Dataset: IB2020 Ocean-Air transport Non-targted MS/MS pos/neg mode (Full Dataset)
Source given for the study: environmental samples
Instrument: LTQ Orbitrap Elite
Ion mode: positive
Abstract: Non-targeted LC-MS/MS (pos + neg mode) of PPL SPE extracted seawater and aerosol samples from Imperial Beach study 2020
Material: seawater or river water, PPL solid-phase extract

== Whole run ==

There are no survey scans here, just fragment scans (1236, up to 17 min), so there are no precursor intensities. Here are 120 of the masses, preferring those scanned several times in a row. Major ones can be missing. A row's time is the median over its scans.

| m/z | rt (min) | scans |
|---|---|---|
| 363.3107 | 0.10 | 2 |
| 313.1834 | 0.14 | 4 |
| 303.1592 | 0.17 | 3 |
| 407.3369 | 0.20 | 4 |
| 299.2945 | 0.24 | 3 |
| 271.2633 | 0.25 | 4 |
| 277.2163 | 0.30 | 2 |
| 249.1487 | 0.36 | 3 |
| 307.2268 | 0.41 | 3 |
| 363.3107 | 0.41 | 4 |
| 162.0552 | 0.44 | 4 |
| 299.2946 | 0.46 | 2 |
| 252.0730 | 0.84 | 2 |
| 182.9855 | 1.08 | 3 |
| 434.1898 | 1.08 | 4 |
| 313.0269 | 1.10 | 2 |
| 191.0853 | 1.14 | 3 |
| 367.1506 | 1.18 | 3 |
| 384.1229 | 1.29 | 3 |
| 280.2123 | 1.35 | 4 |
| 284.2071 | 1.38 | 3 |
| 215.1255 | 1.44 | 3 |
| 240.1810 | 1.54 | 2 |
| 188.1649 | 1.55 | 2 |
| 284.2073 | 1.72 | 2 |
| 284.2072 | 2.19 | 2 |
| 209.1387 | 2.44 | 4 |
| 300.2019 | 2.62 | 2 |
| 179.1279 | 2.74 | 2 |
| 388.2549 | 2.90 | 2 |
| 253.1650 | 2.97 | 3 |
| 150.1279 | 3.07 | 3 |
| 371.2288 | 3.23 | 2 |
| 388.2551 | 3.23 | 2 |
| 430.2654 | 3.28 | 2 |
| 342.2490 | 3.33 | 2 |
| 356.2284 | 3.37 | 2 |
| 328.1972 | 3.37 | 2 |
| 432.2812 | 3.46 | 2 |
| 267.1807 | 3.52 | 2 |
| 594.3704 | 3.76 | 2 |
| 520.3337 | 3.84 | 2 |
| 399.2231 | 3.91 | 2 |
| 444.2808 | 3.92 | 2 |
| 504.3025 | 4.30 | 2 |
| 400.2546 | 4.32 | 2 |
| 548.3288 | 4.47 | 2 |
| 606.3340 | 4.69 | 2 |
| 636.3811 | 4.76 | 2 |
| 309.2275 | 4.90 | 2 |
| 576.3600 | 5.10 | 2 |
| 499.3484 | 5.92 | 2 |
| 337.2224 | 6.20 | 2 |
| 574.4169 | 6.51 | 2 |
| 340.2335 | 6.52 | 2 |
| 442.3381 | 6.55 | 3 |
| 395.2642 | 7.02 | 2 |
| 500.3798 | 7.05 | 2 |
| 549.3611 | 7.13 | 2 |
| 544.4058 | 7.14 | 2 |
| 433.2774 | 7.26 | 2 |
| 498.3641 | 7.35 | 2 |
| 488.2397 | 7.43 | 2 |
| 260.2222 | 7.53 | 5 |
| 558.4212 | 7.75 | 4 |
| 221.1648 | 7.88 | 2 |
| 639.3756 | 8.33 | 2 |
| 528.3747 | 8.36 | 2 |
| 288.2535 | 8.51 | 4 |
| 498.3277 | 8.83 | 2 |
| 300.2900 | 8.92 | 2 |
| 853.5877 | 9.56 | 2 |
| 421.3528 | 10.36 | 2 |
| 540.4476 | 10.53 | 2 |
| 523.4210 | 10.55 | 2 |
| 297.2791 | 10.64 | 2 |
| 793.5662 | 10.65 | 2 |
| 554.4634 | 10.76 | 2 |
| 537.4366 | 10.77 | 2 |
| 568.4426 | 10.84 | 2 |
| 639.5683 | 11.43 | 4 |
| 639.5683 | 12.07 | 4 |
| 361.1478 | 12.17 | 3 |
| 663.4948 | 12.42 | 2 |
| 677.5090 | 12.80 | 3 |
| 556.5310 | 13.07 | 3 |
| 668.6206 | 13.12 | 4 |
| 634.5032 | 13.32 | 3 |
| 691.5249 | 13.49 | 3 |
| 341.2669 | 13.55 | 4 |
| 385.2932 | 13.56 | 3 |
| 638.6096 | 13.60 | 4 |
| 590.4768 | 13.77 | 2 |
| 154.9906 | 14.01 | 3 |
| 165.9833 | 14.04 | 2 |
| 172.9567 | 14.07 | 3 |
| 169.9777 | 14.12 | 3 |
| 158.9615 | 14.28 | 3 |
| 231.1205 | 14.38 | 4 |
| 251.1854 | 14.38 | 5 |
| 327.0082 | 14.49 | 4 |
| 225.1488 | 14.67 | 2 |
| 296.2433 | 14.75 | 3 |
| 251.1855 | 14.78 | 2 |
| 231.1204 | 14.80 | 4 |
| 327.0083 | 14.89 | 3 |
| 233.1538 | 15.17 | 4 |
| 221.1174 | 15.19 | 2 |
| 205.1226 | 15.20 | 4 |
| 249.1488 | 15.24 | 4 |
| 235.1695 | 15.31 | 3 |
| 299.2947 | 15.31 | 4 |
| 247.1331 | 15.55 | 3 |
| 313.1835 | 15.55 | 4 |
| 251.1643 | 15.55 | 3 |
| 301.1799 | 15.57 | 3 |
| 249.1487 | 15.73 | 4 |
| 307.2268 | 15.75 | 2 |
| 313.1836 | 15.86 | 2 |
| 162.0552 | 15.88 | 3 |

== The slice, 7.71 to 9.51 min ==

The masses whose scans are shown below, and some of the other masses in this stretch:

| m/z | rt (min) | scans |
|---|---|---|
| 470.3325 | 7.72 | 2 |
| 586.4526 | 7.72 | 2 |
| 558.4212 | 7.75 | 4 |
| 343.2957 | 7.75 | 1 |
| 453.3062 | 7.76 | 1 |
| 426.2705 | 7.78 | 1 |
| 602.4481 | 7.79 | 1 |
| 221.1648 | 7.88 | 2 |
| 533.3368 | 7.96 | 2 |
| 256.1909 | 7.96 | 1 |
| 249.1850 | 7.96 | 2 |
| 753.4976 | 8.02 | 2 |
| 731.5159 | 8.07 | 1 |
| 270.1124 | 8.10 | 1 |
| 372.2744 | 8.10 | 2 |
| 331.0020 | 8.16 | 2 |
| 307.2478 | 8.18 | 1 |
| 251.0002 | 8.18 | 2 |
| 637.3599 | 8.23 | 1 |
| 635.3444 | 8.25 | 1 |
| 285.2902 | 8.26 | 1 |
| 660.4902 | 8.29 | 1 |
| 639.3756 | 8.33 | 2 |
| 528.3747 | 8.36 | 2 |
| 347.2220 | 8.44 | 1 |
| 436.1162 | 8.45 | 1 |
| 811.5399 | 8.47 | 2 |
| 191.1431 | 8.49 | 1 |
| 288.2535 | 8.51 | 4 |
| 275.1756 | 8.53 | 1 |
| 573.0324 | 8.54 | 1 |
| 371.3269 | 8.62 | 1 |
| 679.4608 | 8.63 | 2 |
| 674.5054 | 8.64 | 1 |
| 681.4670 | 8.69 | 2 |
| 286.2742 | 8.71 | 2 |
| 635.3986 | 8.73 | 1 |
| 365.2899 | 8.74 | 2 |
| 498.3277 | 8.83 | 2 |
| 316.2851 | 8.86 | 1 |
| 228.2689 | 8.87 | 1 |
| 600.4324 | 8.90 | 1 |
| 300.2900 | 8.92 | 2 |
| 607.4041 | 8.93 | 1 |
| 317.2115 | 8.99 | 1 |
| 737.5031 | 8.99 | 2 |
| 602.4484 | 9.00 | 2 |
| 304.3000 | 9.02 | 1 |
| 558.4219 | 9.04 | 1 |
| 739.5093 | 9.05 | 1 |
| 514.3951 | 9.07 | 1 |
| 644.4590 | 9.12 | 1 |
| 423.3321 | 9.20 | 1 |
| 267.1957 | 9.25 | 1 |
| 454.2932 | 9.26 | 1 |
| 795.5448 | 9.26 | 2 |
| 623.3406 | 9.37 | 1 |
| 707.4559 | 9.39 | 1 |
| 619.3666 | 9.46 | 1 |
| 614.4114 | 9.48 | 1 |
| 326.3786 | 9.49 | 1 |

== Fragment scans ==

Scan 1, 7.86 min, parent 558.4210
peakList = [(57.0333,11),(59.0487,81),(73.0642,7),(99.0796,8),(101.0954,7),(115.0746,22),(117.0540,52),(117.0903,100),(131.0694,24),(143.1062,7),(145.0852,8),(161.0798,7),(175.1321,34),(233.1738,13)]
Likely PPG (9), CC(O)COC(C)COC(C)COC(C)COC(C)COC(C)COC(C)COC(C)COC(C)CO (C27H56O10, [M+NH4]+). (p = 0.88).
Peak formulas, by exact mass: 57.0333 = C3H5O+; 59.0487 = C3H7O+; 73.0642 = C4H9O+; 99.0796 = C6H11O+; 101.0954 = C6H13O+; 115.0746 = C6H11O2+; 117.0540 = C5H9O3+; 117.0903 = C6H13O2+; 131.0694 = C6H11O3+; 143.1062 = C8H15O2+; 145.0852 = C7H13O3+; 161.0798 = C7H13O4+; 175.1321 = C9H19O3+; 233.1738 = C12H25O4+
Possible structures for C27H56O10 [M+NH4]+ (probability): PPG (9), CC(O)COC(C)COC(C)COC(C)COC(C)COC(C)COC(C)COC(C)COC(C)CO 0.88; other 0.12

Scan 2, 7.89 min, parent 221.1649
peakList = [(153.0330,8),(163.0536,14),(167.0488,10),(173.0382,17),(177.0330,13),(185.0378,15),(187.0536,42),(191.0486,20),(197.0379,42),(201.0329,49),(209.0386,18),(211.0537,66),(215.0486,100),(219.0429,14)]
Composition C13H21N2O+; not identified further. This scan alone may not settle the call.

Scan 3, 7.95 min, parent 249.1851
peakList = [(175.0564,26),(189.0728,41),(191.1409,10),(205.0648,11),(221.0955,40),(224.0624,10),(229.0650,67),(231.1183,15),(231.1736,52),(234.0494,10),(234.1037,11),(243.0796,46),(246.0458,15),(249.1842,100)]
Composition C16H25O2+; not identified further. This scan alone may not settle the call.

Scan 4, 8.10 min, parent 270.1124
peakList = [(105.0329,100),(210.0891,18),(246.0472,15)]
Composition C16H16NO3+; not identified further. (p = 0.99).
Peak formulas, by exact mass: 105.0329 = C7H5O+

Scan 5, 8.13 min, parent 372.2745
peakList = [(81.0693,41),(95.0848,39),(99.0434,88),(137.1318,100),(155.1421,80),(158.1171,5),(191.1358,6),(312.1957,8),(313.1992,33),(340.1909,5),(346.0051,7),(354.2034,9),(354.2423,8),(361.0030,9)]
Composition C20H38NO5+; not identified further. (p = 0.99).
Peak formulas, by exact mass: 81.0693 = C6H9+; 95.0848 = C7H11+; 99.0434 = C5H7O2+; 137.1318 = C10H17+; 155.1421 = C10H19O+; 158.1171 = C8H16NO2+; 313.1992 = C17H29O5+ loss of C3H9N

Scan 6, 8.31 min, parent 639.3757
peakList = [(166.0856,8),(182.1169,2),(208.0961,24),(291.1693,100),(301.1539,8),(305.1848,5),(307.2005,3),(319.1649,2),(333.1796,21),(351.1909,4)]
Candidate ion formulas, none certain: C35H51N4O7+, score 0.17. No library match.

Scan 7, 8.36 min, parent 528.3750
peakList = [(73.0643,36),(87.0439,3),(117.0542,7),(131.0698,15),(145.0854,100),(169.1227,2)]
Likely formula C25H50O10 ([M+NH4]+, ion C25H54NO10+). (p = 0.82).
Peak formulas, by exact mass: 73.0643 = C4H9O+; 117.0542 = C5H9O3+; 131.0698 = C6H11O3+; 145.0854 = C7H13O3+

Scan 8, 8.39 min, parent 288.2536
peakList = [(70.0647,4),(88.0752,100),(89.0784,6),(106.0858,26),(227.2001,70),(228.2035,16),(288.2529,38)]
Tentatively Lauryl diethanolamide, CCCCCCCCCCCC(=O)N(CCO)CCO or a related isomer (C16H33NO3, [M+H]+). (p = 0.61).
Peak formulas, by exact mass: 70.0647 = C4H8N+; 88.0752 = C4H10NO+; 106.0858 = C4H12NO2+; 227.2001 = C14H27O2+ loss of C2H7NO; 288.2529 = C16H34NO3+ precursor

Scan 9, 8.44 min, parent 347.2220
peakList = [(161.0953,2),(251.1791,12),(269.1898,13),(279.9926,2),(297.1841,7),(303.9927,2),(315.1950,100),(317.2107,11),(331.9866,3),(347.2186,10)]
Likely formula C21H30O4 ([M+H]+, ion C21H31O4+). (p = 0.93).
Peak formulas, by exact mass: 251.1791 = C19H23+; 269.1898 = C19H25O+ loss of C2H6O3; 297.1841 = C20H25O2+; 315.1950 = C20H27O3+ loss of CH4O; 317.2107 = C20H29O3+ loss of CH2O; 347.2186 = C21H31O4+ precursor
Possible structures for C21H30O4 [M+H]+ (probability): C=C1C(=O)C23CCC4C(C)(C(=O)OC)CCCC4(C)C2CCC1(O)C3 0.14; C=C1C(=O)C23CCC1CC2C12CCCC(C)(COC1OC)C2CC3O 0.13; C=C1C(=O)C23CCC4C(C)(C(=O)O)CCCC4(C)C2CCC1(OC)C3 (in silico) 0.06; other 0.67

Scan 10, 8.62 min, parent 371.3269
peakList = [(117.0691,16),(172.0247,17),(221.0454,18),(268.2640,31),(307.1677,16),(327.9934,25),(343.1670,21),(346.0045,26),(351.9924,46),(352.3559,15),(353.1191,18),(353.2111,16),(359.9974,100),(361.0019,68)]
Composition C21H43N2O3+; not identified further. This scan alone may not settle the call.

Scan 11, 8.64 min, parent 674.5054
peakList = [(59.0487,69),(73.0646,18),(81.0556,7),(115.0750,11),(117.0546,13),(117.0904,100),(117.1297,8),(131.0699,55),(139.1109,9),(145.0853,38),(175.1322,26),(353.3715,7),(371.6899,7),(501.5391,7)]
Likely PPG (11), CC(O)COC(C)COC(C)COC(C)COC(C)COC(C)COC(C)COC(C)COC(C)COC(C)COC(C)CO (C33H68O12, [M+NH4]+). (p = 0.79). Likely class: Organooxygen compounds.
Peak formulas, by exact mass: 59.0487 = C3H7O+; 73.0646 = C4H9O+; 115.0750 = C6H11O2+; 117.0546 = C5H9O3+; 117.0904 = C6H13O2+; 131.0699 = C6H11O3+; 139.1109 = C9H15O+; 145.0853 = C7H13O3+; 175.1322 = C9H19O3+
Possible structures for C33H68O12 [M+NH4]+ (probability): PPG (11), CC(O)COC(C)COC(C)COC(C)COC(C)COC(C)COC(C)COC(C)COC(C)COC(C)COC(C)CO 0.79; other 0.21

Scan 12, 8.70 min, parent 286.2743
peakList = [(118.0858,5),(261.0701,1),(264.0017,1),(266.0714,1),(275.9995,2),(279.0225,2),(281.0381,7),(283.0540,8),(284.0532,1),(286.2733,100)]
Ion formula probably C17H36NO2+.

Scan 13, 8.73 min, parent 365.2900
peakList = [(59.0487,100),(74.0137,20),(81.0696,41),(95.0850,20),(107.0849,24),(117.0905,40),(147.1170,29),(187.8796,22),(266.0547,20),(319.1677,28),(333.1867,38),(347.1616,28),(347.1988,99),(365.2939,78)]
Ion formula probably C19H41O6+. This scan alone may not settle the call.

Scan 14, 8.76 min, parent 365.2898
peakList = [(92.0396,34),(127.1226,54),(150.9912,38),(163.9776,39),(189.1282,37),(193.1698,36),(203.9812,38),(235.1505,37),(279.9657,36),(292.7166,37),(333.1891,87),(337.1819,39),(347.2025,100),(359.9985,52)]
Ion formula probably C19H41O6+. This scan alone may not settle the call.

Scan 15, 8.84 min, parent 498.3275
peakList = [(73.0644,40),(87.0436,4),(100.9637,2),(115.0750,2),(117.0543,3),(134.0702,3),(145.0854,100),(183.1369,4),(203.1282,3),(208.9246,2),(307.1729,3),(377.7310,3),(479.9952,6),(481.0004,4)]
Likely formula C23H44O10 ([M+NH4]+, ion C23H48NO10+). (p = 0.89). Likely class: Carboxylic acids and derivatives.
Peak formulas, by exact mass: 73.0644 = C4H9O+; 145.0854 = C7H13O3+; 183.1369 = C11H19O2+

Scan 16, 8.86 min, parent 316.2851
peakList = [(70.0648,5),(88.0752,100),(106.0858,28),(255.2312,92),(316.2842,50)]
[M+H]+ of C18H37NO3; probably N,N-bis(2-hydroxyethyl)tetradecanamide, CCCCCCCCCCCCCC(=O)N(CCO)CCO or a near isomer. (p = 0.72).
Peak formulas, by exact mass: 70.0648 = C4H8N+; 88.0752 = C4H10NO+; 106.0858 = C4H12NO2+; 255.2312 = C16H31O2+ loss of C2H7NO; 316.2842 = C18H38NO3+ precursor

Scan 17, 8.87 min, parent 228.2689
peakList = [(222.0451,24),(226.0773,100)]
Composition C15H34N+; not identified further. This scan alone may not settle the call.

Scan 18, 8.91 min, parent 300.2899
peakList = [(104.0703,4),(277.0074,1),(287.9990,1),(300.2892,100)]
Likely formula C18H37NO2 ([M+H]+, ion C18H38NO2+). (p = 0.74).
Peak formulas, by exact mass: 104.0703 = C4H10NO2+; 300.2892 = C18H38NO2+ precursor
Possible structures (probability): carboxymethyl-dimethyl-tetradecylazanium, CCCCCCCCCCCCCC[N+](C)(C)CC(=O)O as [M]+ 0.07; tetradecyl 4-aminobutanoate, CCCCCCCCCCCCCCOC(=O)CCCN as [M+H]+ 0.03; other 0.90

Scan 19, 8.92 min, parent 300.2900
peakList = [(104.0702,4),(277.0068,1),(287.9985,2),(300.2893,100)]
Likely formula C18H37NO2 ([M+H]+, ion C18H38NO2+). (p = 0.79).
Peak formulas, by exact mass: 104.0702 = C4H10NO2+; 300.2893 = C18H38NO2+ precursor

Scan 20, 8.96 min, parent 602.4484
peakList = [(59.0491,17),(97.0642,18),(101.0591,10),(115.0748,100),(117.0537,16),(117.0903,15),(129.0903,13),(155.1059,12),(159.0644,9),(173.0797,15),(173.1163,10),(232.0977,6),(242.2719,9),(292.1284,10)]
Ion formula probably C29H64NO11+. This scan alone may not settle the call. (p = 0.70).
Peak formulas, by exact mass: 59.0491 = C3H7O+; 97.0642 = C6H9O+; 101.0591 = C5H9O2+; 115.0748 = C6H11O2+; 117.0537 = C5H9O3+; 117.0903 = C6H13O2+; 129.0903 = C7H13O2+; 155.1059 = C9H15O2+; 159.0644 = C7H11O4+; 173.0797 = C8H13O4+; 173.1163 = C9H17O3+

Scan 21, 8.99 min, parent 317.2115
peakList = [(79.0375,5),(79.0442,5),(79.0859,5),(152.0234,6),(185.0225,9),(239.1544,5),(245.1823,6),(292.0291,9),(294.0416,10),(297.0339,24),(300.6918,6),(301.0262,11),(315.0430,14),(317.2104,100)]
Composition C20H29O3+; not identified further. This scan alone may not settle the call.

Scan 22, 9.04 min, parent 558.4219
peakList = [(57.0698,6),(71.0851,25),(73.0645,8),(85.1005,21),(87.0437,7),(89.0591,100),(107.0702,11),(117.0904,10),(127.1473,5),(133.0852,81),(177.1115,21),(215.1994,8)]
Tentatively CCCCCCCCCOCCOCCOCCOCCOCCOCCOCCOCCOCCO (C27H56O10, [M+NH4]+). (p = 0.55). Likely class: Organooxygen compounds.
Peak formulas, by exact mass: 57.0698 = C4H9+; 71.0851 = C5H11+; 73.0645 = C4H9O+; 85.1005 = C6H13+; 87.0437 = C4H7O2+; 89.0591 = C4H9O2+; 107.0702 = C4H11O3+; 117.0904 = C6H13O2+; 127.1473 = C9H19+; 133.0852 = C6H13O3+; 177.1115 = C8H17O4+; 215.1994 = C13H27O2+
Possible structures for C27H56O10 [M+NH4]+ (probability): CCCCCCCCCOCCOCCOCCOCCOCCOCCOCCOCCOCCO 0.55; other 0.45

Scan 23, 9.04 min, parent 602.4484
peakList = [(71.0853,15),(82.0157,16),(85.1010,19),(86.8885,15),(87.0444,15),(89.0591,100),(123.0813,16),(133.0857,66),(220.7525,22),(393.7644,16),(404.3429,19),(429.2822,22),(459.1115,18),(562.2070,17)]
Ion formula probably C29H64NO11+. (p = 0.63).
Peak formulas, by exact mass: 71.0853 = C5H11+; 85.1010 = C6H13+; 87.0444 = C4H7O2+; 89.0591 = C4H9O2+; 133.0857 = C6H13O3+

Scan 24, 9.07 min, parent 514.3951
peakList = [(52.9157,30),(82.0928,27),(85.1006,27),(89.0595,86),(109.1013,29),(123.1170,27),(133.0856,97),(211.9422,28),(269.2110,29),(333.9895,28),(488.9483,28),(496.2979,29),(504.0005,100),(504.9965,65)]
Composition C25H56NO9+; not identified further. This scan alone may not settle the call.

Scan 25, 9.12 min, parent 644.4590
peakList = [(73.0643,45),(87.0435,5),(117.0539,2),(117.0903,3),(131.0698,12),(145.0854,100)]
Likely formula C31H62O12 ([M+NH4]+, ion C31H66NO12+). (p = 0.73).
Peak formulas, by exact mass: 73.0643 = C4H9O+; 87.0435 = C4H7O2+; 131.0698 = C6H11O3+; 145.0854 = C7H13O3+

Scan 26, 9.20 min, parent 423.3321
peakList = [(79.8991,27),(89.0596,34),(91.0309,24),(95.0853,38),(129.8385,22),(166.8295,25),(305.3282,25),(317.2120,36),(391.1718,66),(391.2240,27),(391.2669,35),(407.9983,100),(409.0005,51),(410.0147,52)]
Composition C22H47O7+; not identified further. This scan alone may not settle the call.

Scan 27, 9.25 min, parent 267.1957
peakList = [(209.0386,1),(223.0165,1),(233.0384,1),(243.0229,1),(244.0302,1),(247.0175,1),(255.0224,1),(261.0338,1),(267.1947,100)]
Composition C16H27O3+; not identified further. This scan alone may not settle the call.

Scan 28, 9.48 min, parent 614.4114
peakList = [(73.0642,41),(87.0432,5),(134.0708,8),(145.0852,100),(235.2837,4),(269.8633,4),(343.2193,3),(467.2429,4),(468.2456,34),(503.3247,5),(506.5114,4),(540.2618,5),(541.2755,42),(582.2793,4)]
Low-mass fragments fit 145.0852 C7H13O3+, 134.0708 C7H8N3+, 87.0432 C4H7O2+. Formula: undetermined. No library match.

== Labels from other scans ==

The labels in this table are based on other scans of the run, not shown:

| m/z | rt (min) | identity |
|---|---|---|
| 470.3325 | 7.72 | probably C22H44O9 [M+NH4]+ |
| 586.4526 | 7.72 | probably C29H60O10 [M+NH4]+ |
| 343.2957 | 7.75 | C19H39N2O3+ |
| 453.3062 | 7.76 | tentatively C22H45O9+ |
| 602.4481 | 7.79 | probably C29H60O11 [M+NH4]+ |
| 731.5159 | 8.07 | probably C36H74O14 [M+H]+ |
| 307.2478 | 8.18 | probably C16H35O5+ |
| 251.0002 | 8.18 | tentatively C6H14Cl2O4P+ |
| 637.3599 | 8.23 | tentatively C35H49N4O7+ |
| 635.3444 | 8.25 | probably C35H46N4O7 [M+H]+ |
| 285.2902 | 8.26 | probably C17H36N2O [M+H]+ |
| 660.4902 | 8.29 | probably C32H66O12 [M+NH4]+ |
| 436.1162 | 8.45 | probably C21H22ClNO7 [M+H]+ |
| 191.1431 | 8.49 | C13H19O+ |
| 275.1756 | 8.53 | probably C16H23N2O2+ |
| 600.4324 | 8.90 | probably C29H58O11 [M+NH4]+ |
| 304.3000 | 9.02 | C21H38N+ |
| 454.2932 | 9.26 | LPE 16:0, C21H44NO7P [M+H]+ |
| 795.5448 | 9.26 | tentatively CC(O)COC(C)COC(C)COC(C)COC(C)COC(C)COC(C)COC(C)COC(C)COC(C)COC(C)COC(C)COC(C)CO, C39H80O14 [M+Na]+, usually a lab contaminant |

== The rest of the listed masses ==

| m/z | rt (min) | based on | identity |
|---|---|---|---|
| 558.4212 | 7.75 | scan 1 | likely PPG (9), C27H56O10 [M+NH4]+, usually a lab contaminant |
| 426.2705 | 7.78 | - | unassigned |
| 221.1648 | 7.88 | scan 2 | probably C13H21N2O+ |
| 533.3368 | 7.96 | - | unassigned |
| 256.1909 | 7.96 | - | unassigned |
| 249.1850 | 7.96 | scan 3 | probably C16H25O2+ |
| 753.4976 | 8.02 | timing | probably [M+Na]+ of the molecule that gives 731.5159 (C36H74O14) |
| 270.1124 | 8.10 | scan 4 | C16H16NO3+ |
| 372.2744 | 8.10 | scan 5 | C20H38NO5+ |
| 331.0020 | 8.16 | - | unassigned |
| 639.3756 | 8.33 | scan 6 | unassigned |
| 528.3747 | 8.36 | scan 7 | probably C25H50O10 [M+NH4]+ |
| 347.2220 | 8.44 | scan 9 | probably C21H30O4 [M+H]+ |
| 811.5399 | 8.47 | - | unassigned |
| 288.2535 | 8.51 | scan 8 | tentatively Lauryl diethanolamide or an isomer, C16H33NO3 [M+H]+, usually a lab contaminant |
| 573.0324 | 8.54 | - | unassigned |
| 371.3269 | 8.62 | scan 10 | probably C21H43N2O3+ |
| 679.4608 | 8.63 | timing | probably [M+Na]+ of the molecule that gives 674.5054 (likely PPG (11)), usually a lab contaminant |
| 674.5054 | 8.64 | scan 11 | likely PPG (11), C33H68O12 [M+NH4]+, usually a lab contaminant |
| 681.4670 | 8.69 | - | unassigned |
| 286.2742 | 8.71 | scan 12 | tentatively C17H36NO2+ |
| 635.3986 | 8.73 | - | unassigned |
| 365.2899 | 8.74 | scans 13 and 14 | tentatively C19H41O6+ |
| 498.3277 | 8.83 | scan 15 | probably C23H44O10 [M+NH4]+ |
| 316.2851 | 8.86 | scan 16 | likely N,N-bis(2-hydroxyethyl)tetradecanamide or an isomer, C18H37NO3 [M+H]+, usually a lab contaminant |
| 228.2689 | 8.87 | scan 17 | probably C15H34N+ |
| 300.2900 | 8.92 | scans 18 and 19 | probably C18H37NO2 [M+H]+ |
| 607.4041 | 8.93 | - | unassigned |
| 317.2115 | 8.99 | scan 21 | probably C20H29O3+ |
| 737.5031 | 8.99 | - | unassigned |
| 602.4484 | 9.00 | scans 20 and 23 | tentatively C29H64NO11+ |
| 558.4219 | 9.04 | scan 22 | tentatively CCCCCCCCCOCCOCCOCCOCCOCCOCCOCCOCCOCCO, C27H56O10 [M+NH4]+, usually a lab contaminant |
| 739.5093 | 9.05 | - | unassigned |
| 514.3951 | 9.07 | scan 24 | probably C25H56NO9+ |
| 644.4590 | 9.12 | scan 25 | probably C31H62O12 [M+NH4]+ |
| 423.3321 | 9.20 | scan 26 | probably C22H47O7+ |
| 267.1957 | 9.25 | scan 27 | probably C16H27O3+ |
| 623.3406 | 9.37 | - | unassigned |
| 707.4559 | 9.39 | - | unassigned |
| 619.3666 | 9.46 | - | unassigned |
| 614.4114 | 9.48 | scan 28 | unassigned |
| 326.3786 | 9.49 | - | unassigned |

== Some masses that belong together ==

- At 8.07 min, 2 masses probably come from one molecule, C36H74O14: 731.5159 [M+H]+ and 753.4976 [M+Na]+.
- At 8.64 min, 2 masses probably come from one molecule, likely PPG (11) (C33H68O12), usually a lab contaminant: 674.5054 [M+NH4]+ and 679.4608 [M+Na]+.